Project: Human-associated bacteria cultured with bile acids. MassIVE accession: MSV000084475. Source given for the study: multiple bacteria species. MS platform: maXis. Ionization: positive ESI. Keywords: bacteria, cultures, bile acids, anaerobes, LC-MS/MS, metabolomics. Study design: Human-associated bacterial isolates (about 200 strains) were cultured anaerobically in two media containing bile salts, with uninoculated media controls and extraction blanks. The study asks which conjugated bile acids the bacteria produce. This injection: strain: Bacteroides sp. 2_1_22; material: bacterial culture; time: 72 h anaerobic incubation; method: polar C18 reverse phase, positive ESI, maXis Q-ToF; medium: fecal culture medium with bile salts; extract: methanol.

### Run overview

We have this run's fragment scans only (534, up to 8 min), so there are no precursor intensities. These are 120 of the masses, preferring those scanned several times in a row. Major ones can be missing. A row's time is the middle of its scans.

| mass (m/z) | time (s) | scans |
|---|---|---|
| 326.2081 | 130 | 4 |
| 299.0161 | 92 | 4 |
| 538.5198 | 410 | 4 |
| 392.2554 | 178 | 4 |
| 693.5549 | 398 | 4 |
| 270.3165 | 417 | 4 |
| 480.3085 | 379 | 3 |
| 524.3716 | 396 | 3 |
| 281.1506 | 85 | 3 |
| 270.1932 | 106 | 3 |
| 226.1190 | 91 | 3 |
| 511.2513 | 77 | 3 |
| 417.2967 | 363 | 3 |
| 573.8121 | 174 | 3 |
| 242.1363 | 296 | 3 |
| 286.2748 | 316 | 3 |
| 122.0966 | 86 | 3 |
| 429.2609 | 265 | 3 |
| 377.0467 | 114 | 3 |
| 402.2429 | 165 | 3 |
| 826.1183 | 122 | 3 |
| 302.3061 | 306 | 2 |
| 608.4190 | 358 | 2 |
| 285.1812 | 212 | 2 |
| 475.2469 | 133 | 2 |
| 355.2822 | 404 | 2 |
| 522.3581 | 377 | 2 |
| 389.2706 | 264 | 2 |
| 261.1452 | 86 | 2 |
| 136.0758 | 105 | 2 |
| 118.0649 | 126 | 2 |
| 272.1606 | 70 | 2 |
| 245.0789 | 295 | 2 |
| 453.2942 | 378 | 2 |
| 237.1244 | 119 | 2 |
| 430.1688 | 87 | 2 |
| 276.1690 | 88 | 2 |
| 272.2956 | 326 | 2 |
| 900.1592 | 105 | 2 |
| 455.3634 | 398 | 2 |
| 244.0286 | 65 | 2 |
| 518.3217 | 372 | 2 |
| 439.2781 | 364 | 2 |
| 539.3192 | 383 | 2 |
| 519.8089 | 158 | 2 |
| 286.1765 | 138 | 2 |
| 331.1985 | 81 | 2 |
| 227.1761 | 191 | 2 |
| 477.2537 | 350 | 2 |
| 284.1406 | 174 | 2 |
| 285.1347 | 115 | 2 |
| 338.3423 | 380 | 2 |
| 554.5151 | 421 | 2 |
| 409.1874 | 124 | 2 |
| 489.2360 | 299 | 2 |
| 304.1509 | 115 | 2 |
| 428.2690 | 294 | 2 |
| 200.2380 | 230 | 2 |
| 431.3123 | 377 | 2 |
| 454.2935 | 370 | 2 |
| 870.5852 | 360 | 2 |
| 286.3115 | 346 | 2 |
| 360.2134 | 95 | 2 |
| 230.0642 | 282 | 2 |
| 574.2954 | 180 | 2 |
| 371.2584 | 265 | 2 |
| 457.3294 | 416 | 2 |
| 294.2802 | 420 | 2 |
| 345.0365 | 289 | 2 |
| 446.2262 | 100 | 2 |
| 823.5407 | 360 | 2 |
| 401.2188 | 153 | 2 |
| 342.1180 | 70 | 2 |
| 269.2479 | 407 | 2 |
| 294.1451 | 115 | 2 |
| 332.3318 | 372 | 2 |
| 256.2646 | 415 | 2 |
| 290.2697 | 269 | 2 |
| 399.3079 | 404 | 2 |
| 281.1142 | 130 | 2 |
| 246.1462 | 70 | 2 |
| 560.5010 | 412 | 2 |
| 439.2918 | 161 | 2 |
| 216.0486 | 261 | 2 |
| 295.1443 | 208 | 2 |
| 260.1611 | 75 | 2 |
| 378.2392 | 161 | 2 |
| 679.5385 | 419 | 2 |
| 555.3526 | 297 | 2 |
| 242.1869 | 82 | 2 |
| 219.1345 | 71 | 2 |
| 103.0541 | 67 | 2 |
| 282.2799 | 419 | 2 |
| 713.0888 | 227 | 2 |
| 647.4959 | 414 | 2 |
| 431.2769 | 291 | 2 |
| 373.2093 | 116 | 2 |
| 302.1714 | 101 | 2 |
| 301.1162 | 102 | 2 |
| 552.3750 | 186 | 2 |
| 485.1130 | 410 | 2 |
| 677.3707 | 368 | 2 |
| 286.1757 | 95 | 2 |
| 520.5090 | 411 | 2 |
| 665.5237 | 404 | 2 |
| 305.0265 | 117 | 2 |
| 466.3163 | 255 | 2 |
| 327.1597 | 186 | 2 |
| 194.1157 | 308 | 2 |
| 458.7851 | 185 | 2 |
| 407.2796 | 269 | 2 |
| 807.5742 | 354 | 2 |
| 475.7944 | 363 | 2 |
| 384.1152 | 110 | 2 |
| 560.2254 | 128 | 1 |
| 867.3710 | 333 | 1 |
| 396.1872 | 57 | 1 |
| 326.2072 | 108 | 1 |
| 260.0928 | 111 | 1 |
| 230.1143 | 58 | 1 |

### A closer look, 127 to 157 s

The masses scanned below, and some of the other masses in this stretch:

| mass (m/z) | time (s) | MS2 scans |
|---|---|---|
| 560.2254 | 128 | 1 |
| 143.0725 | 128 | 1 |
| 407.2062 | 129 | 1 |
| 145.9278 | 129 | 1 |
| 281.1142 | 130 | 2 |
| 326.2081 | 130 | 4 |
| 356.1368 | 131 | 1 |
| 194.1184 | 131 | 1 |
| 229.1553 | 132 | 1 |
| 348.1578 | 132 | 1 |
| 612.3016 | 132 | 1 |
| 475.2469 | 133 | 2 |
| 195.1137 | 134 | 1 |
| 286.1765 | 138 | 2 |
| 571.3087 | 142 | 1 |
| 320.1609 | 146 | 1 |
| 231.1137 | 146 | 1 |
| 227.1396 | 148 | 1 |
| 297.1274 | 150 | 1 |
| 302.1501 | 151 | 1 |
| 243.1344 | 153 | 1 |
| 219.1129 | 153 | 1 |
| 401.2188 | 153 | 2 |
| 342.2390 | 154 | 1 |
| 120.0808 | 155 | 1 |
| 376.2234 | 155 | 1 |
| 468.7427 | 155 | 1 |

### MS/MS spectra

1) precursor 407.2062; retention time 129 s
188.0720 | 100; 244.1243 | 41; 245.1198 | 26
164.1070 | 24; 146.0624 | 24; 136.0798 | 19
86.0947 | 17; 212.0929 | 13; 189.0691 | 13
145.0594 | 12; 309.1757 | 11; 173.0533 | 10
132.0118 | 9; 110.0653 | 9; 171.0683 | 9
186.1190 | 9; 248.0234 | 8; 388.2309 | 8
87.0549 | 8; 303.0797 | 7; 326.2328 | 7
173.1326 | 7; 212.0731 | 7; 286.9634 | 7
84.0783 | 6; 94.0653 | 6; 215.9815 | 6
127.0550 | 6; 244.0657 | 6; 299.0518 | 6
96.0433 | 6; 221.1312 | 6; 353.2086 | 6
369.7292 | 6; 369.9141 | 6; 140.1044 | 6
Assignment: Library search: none. Formula: undetermined. Small ions: 173.1326 C13H17+, 164.1070 C10H14NO+, 127.0550 C10H7+, 94.0653 C6H8N+, 87.0549 C3H7N2O+.

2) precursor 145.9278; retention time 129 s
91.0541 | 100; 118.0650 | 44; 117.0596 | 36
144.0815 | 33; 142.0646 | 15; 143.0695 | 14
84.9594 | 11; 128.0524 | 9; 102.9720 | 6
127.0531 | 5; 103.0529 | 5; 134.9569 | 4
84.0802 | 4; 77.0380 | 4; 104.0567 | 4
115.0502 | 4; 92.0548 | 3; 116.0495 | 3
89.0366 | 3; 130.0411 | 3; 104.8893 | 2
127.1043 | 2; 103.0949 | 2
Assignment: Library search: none. Formula: undetermined.

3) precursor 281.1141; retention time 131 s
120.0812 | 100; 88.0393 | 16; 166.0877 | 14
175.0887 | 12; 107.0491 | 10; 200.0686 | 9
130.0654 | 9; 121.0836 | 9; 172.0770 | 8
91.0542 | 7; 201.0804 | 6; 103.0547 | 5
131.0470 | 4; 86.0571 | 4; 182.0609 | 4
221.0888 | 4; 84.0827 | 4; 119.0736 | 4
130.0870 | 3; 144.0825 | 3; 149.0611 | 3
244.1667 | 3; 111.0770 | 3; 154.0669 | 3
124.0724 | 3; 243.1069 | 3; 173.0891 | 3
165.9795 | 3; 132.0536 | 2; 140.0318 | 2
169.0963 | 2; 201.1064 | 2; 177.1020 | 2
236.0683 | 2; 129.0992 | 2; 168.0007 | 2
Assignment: [M+H]+ of C13H16N2O5: Asp-Phe, NC(CC(=O)O)C(=O)NC(Cc1ccccc1)C(=O)O, or an isomer much like it. (p = 0.96).
Peak formulas, by exact mass: 88.0393 = C3H6NO2+ | 91.0542 = C7H7+ | 103.0547 = C8H7+ | 107.0491 = C7H7O+ | 120.0812 = C8H10N+ | 130.0654 = C9H8N+ | 182.0609 = C12H8NO+

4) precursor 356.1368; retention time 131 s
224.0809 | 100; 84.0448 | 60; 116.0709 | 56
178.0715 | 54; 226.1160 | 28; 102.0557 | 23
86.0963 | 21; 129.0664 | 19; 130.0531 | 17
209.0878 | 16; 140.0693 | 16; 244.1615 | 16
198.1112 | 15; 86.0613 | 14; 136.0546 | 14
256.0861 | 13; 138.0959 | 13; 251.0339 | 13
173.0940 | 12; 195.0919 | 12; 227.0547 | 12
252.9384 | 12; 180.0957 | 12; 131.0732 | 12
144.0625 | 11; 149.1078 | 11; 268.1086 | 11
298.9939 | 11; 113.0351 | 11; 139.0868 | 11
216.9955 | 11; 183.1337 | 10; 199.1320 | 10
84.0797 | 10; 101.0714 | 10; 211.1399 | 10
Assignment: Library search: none. Formula: undetermined. Small ions: 149.1078 C9H13N2+, 139.0868 C7H11N2O+, 116.0709 C5H10NO2+, 102.0557 C4H8NO2+, 101.0714 C4H9N2O+, 86.0963 C5H12N+, 84.0448 C4H6NO+.

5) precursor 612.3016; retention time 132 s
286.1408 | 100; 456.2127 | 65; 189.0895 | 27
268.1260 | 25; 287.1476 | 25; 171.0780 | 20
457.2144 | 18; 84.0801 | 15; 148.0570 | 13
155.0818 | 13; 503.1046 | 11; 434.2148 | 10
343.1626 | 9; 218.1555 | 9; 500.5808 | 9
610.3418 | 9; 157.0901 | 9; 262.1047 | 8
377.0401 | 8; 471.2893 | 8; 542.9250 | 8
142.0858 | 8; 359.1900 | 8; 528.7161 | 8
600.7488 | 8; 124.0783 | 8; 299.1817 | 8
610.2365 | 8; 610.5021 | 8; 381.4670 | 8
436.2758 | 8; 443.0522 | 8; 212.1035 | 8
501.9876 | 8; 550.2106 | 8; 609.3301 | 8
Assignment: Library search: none. Formula: undetermined. Small ions: 155.0818 C7H11N2O2+, 84.0801 C5H10N+.

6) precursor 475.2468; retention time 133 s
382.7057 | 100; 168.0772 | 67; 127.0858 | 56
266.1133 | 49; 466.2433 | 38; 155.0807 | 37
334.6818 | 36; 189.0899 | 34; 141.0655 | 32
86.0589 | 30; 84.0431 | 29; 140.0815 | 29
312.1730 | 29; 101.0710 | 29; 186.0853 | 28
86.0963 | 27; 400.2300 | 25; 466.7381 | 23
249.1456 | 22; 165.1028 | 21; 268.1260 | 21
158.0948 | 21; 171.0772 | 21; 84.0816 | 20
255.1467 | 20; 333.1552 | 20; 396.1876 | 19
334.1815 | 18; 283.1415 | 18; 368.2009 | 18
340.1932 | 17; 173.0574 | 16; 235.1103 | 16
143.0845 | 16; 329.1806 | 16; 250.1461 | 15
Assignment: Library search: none. Formula: undetermined. Small ions: 141.0655 C6H9N2O2+, 140.0815 C6H10N3O+, 101.0710 C4H9N2O+, 86.0963 C5H12N+, 84.0816 C5H10N+.

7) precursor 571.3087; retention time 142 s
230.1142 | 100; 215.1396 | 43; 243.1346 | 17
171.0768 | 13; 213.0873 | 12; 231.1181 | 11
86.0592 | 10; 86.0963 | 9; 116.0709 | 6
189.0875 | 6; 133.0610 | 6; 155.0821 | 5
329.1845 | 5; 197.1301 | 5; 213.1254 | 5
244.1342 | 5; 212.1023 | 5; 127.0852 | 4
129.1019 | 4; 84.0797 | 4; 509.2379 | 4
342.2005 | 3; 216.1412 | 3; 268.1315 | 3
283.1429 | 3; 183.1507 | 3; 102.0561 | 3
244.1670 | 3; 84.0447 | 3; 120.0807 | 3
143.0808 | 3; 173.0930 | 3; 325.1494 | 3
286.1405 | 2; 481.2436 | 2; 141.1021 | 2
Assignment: Tentative composition C25H43N6O9+. (p = 0.57).
Peak formulas, by exact mass: 86.0592 = C4H8NO+ | 86.0963 = C5H12N+ | 116.0709 = C5H10NO2+ | 129.1019 = C6H13N2O+ | 133.0610 = C4H9N2O3+ | 155.0821 = C7H11N2O2+ | 171.0768 = C7H11N2O3+ | 212.1023 = C9H14N3O3+ | 215.1396 = C10H19N2O3+ | 230.1142 = C9H16N3O4+ | 244.1342 = C15H18NO2+
Ranked candidates for C25H42N6O9 [M+H]+: CCC(C)C(NC(=O)C(N)CCC(=O)O)C(=O)NC(C(=O)N1CCCC1C(=O)NC(CC(N)=O)C(=O)O)C(C)C 29% | none of these 71%

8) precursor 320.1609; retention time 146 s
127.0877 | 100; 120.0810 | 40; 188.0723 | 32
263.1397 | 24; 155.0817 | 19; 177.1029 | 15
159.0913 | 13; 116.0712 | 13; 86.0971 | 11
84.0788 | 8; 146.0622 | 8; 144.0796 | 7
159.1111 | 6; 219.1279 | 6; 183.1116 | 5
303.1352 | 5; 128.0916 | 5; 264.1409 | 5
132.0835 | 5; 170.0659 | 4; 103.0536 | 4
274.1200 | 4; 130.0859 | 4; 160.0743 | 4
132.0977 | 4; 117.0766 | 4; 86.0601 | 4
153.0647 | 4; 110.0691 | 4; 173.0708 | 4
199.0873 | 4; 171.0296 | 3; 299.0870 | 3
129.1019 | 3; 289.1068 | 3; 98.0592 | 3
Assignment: C16H22N3O4+; most likely C16H21N3O4 as [M+H]+. No structure assigned. A better scan would help confirm this. (p = 0.76).
Peak formulas, by exact mass: 86.0971 = C5H12N+ | 103.0536 = C8H7+ | 116.0712 = C5H10NO2+ | 120.0810 = C8H10N+ | 155.0817 = C7H11N2O2+ | 159.0913 = C10H11N2+ | 177.1029 = C10H13N2O+ | 263.1397 = C14H19N2O3+ (loss of C2H3NO) | 303.1352 = C16H19N2O4+ (loss of NH3)

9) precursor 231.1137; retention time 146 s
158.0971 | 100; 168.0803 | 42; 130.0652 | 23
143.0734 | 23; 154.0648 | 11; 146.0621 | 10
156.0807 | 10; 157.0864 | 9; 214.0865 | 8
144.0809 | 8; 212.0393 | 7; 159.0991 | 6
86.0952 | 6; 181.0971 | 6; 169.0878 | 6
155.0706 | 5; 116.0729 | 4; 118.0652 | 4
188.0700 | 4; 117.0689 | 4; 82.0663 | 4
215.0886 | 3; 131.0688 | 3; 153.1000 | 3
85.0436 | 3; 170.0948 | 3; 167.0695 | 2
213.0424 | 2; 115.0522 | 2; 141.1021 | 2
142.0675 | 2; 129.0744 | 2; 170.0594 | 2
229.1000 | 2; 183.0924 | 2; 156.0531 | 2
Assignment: Level 3: C13H14N2O2 | [M+H]+ | Tetrahydroharman-3-carboxylic acid or isomer | CC1NC(C(=O)O)Cc2c1[nH]c1ccccc21. Class: Harmala alkaloids.
Peak formulas, by exact mass: 118.0652 = C8H8N+ | 130.0652 = C9H8N+ | 143.0734 = C10H9N+• | 144.0809 = C10H10N+ (loss of C3H5NO2) | 154.0648 = C11H8N+ (loss of C2H7NO2) | 156.0807 = C11H10N+ (loss of C2H5NO2) | 158.0971 = C11H12N+ (loss of C2H3NO2) | 168.0803 = C12H10N+ (loss of CH5NO2) | 188.0700 = C11H10NO2+ (loss of C2H5N) | 214.0865 = C13H12NO2+ (loss of NH3)

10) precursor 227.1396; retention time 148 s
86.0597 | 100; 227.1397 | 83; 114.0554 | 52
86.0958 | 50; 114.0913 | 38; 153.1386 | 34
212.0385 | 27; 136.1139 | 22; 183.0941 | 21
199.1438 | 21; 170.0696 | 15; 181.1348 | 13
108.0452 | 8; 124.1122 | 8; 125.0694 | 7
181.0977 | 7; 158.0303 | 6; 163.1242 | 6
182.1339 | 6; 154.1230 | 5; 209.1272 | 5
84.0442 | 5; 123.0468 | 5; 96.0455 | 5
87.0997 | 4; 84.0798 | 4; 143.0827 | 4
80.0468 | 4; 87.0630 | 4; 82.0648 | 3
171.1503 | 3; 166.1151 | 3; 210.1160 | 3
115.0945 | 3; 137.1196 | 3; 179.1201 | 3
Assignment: Tentative: cyclo(L-Leu-L-4-Hyp) (C11H18N2O3, [M+H]+), CC(C)CC1NC(=O)C2CC(O)CN2C1=O, or a close isomer. Compound class: Organic acids and derivatives / Carboxylic acids and derivatives.
Peak formulas, by exact mass: 86.0597 = C4H8NO+ | 86.0958 = C5H12N+ | 114.0554 = C5H8NO2+ | 114.0913 = C6H12NO+ | 124.1122 = C8H14N+ | 153.1386 = C9H17N2+ (loss of C2H2O3) | 154.1230 = C9H16NO+ (loss of C2H3NO2) | 170.0696 = C7H10N2O3+• | 199.1438 = C10H19N2O2+ (loss of CO) | 227.1397 = precursor

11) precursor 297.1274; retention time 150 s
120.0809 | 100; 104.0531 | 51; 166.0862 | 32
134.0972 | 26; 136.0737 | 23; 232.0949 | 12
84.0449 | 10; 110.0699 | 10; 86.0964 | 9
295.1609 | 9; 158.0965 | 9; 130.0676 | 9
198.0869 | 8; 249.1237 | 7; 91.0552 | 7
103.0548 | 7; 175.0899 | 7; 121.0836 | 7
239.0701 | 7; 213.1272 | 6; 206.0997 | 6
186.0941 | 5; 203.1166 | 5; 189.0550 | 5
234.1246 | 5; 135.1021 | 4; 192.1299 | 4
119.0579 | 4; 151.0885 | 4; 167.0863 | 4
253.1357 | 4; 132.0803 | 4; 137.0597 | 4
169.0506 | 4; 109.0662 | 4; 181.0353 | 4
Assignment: [M+H]+ of C14H20N2O3S; probably H-Met-Phe-OH, CSCCC(N)C(=O)NC(Cc1ccccc1)C(=O)O or a near isomer. (p = 0.80). Class: Carboxylic acids and derivatives.
Peak formulas, by exact mass: 84.0449 = C4H6NO+ | 86.0964 = C5H12N+ | 91.0552 = C7H7+ | 103.0548 = C8H7+ | 104.0531 = C4H10NS+ | 120.0809 = C8H10N+ | 130.0676 = C6H12NS+ | 134.0972 = C9H12N+ | 158.0965 = C11H12N+ | 166.0862 = C9H12NO2+ | 167.0863 = C13H11+ | 175.0899 = C7H15N2OS+ | 186.0941 = C9H16NOS+ | 189.0550 = C11H9O3+ | 206.0997 = C12H16NS+ (loss of C2H5NO3) | 249.1237 = C13H17N2O3+ (loss of CH4S) | 253.1357 = C13H21N2OS+ (loss of CO2)
Ranked candidates for C14H20N2O3S [M+H]+: H-Met-Phe-OH, CSCCC(N)C(=O)NC(Cc1ccccc1)C(=O)O 46% | none of these 54%

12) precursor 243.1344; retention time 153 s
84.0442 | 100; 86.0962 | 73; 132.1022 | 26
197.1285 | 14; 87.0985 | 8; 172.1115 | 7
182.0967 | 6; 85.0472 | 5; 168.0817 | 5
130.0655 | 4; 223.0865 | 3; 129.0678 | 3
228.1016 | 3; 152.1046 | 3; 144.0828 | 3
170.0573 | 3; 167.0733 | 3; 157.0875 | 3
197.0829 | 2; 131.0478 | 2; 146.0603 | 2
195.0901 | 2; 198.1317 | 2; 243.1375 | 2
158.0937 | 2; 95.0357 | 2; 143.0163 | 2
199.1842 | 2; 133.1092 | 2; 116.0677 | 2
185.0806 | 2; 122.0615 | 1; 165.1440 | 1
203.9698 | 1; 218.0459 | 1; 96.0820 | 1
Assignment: Ion formula C11H19N2O4+; adduct and structure open. (p = 1.00).
Peak formulas, by exact mass: 84.0442 = C4H6NO+ | 86.0962 = C5H12N+ | 130.0655 = C9H8N+ | 132.1022 = C6H14NO2+ | 197.1285 = C10H17N2O2+ (loss of CH2O2)

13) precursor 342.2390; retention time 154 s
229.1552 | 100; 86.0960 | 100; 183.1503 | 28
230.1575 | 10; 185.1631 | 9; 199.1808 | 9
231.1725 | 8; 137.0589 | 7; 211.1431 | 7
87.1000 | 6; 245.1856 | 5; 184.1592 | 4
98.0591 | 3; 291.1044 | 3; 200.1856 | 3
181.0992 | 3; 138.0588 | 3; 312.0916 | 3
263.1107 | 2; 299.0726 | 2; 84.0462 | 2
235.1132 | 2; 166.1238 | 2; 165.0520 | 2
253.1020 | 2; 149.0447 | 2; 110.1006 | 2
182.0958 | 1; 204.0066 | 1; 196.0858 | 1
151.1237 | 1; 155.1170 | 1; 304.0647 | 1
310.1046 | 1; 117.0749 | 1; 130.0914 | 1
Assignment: [M+H]+ of C17H31N3O4: diprotin A, CCC(C)C(N)C(=O)N1CCCC1C(=O)NC(C(=O)O)C(C)CC, or an isomer much like it. (p = 0.93). Class: Carboxylic acids and derivatives.
Peak formulas, by exact mass: 86.0960 = C5H12N+ | 137.0589 = C8H9O2+ | 199.1808 = C11H23N2O+ | 211.1431 = C11H19N2O2+ | 229.1552 = C11H21N2O3+ | 245.1856 = C12H25N2O3+ (loss of C5H7NO)
Ranked candidates for C17H31N3O4 [M+H]+: diprotin A, CCC(C)C(N)C(=O)N1CCCC1C(=O)NC(C(=O)O)C(C)CC 19% | Leu-Pro-Ile, CCC(C)C(NC(=O)C1CCCN1C(=O)C(N)CC(C)C)C(=O)O 7% | Ile-Pro-Leu, CCC(C)C(N)C(=O)N1CCCC1C(=O)NC(CC(C)C)C(=O)O 6% | Leu-Pro-Leu, CC(C)CC(N)C(=O)N1CCCC1C(=O)NC(CC(C)C)C(=O)O 5% | none of these 63%

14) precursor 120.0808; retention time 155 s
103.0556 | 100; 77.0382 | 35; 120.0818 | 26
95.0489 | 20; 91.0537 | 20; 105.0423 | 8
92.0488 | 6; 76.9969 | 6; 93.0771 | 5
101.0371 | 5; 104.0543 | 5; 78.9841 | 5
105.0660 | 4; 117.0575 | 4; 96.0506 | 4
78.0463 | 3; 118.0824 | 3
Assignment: Ion formula C8H10N+; adduct and structure open. A better scan would help confirm this.

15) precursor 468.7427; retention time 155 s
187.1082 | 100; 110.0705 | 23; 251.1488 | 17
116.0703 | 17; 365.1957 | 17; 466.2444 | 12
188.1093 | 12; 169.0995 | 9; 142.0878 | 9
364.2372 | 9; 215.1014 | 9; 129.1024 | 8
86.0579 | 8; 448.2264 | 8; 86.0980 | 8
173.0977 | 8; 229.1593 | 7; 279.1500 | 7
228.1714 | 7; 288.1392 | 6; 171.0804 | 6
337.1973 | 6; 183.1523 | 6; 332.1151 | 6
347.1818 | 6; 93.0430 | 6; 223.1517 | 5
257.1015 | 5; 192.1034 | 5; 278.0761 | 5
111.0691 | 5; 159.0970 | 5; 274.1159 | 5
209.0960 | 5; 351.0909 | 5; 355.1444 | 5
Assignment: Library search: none. Formula: undetermined. Small ions: 129.1024 C6H13N2O+, 116.0703 C5H10NO2+, 110.0705 C5H8N3+.

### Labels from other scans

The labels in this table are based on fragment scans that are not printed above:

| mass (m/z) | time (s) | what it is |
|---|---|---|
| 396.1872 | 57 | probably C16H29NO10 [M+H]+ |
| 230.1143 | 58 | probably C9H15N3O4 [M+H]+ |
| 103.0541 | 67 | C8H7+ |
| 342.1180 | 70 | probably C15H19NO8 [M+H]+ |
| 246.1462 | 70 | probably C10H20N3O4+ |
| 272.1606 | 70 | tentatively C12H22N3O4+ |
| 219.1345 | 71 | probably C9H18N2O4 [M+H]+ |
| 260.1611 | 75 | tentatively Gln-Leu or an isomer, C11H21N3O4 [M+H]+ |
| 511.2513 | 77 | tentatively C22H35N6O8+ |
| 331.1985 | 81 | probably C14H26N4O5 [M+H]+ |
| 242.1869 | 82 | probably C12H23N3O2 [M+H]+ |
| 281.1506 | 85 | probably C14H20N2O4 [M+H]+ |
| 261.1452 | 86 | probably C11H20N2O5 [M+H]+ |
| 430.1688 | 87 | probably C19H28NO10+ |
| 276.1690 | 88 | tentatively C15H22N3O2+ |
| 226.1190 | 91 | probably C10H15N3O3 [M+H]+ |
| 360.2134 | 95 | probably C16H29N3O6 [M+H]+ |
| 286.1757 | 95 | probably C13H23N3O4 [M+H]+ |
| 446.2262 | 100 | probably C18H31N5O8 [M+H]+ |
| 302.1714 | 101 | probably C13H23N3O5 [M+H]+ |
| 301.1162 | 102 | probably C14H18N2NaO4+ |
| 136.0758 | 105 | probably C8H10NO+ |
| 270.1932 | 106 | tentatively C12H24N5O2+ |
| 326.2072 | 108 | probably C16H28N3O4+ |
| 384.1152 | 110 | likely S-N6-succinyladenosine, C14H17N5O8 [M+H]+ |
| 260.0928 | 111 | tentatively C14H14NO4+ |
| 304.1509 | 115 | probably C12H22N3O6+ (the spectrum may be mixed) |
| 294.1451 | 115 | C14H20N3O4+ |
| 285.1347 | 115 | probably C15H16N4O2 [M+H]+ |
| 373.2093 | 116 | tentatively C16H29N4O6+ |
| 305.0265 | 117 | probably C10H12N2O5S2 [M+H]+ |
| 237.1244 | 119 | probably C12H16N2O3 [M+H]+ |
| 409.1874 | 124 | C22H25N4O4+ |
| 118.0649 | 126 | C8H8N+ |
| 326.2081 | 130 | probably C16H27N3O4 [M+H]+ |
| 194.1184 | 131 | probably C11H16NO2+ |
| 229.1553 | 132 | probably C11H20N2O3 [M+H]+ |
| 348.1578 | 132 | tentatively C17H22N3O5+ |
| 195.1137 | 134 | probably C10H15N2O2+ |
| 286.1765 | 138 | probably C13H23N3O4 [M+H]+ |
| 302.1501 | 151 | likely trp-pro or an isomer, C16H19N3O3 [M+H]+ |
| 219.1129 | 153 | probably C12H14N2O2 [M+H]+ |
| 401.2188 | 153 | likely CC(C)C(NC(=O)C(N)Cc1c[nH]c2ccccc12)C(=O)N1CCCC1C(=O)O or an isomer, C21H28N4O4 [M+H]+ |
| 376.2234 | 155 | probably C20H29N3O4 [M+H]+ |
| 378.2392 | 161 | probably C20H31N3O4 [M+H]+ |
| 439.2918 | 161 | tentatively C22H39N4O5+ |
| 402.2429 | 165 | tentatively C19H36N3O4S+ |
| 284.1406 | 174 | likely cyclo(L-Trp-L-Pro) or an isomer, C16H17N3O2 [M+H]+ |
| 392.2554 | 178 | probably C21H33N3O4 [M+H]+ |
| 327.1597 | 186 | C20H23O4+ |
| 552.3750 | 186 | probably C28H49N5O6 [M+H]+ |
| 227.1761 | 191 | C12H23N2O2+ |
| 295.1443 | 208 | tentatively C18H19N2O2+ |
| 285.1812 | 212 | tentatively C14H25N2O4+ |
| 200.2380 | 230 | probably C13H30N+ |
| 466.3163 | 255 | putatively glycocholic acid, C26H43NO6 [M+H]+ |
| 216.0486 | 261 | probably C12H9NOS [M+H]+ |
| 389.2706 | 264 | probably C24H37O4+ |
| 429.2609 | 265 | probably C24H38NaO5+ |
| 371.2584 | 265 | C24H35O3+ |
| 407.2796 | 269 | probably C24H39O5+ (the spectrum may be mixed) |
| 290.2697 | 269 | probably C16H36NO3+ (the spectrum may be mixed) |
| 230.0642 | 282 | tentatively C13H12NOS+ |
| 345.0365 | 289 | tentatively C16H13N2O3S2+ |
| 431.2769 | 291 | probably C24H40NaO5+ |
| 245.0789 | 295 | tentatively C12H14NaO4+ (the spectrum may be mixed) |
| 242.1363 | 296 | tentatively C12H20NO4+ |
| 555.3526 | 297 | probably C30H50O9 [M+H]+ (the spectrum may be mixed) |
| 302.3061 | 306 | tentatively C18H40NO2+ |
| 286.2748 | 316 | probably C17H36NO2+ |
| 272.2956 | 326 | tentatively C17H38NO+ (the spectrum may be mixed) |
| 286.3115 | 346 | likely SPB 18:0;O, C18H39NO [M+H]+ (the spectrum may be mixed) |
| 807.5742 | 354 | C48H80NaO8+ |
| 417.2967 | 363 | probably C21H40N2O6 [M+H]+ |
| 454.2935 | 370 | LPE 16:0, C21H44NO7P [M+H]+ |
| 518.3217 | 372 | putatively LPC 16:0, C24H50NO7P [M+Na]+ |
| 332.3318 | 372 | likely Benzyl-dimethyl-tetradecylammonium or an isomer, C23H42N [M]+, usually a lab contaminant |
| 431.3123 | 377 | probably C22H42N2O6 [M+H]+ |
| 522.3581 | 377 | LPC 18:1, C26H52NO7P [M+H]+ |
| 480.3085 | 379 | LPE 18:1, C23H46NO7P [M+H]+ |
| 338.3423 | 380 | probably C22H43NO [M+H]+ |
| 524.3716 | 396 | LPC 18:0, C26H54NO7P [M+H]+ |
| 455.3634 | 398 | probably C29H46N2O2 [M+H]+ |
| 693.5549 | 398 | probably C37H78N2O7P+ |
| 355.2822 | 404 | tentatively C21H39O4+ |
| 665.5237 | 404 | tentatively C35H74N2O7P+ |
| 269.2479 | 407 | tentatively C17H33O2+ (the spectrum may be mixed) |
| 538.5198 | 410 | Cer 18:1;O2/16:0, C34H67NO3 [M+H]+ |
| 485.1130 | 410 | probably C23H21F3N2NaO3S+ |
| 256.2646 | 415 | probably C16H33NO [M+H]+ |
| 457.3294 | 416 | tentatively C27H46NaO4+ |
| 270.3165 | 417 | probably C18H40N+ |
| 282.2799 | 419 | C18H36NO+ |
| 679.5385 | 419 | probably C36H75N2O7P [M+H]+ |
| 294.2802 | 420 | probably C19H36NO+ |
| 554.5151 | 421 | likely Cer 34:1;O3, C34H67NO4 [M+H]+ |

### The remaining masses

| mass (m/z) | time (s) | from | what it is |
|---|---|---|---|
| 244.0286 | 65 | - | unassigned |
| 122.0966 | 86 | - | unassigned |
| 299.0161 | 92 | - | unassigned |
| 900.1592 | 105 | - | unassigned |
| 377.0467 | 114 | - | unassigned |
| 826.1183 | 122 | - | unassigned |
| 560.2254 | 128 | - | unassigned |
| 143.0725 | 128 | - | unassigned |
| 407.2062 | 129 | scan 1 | unassigned |
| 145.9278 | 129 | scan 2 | unassigned |
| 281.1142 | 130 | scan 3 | Asp-Phe or an isomer, C13H16N2O5 [M+H]+ |
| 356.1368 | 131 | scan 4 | unassigned |
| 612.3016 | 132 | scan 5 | unassigned |
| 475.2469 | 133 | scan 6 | unassigned |
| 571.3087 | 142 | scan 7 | tentatively C25H43N6O9+ |
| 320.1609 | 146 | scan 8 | probably C16H21N3O4 [M+H]+ |
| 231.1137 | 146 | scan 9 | tentatively Tetrahydroharman-3-carboxylic acid or an isomer, C13H14N2O2 [M+H]+ |
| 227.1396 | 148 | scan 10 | tentatively cyclo(L-Leu-L-4-Hyp) or an isomer, C11H18N2O3 [M+H]+ |
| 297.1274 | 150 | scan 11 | likely H-Met-Phe-OH or an isomer, C14H20N2O3S [M+H]+ |
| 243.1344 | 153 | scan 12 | C11H19N2O4+ |
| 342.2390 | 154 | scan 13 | diprotin A or an isomer, C17H31N3O4 [M+H]+ |
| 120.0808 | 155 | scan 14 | probably C8H10N+ |
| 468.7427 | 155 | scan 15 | unassigned |
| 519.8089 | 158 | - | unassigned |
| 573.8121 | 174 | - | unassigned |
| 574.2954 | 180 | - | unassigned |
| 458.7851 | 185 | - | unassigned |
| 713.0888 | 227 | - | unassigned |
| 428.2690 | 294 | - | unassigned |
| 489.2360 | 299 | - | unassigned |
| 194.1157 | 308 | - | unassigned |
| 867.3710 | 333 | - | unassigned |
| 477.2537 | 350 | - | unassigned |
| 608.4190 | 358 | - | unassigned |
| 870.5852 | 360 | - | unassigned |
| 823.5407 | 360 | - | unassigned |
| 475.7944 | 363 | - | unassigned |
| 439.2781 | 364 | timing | probably [M+Na]+ of the molecule that gives 417.2967 (C21H40N2O6) |
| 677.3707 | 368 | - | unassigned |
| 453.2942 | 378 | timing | probably [M+Na]+ of the molecule that gives 431.3123 (C22H42N2O6) |
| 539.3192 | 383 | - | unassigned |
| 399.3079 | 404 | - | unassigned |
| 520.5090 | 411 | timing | probably [M+H-H2O]+ of the molecule that gives 538.5198 (Cer 18:1;O2/16:0) |
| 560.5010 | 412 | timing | probably [M+Na]+ of the molecule that gives 538.5198 (Cer 18:1;O2/16:0) |
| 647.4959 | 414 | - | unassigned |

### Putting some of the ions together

- At 363 s, 2 masses probably come from one molecule, C21H40N2O6: 417.2967 [M+H]+ and 439.2781 [M+Na]+.
- At 377 s, 2 masses probably come from one molecule, C22H42N2O6: 431.3123 [M+H]+ and 453.2942 [M+Na]+.
- At 410 s, 3 masses probably come from one molecule, Cer 18:1;O2/16:0 (C34H67NO3): 538.5198 [M+H]+, 560.5010 [M+Na]+ and 520.5090 [M+H-H2O]+.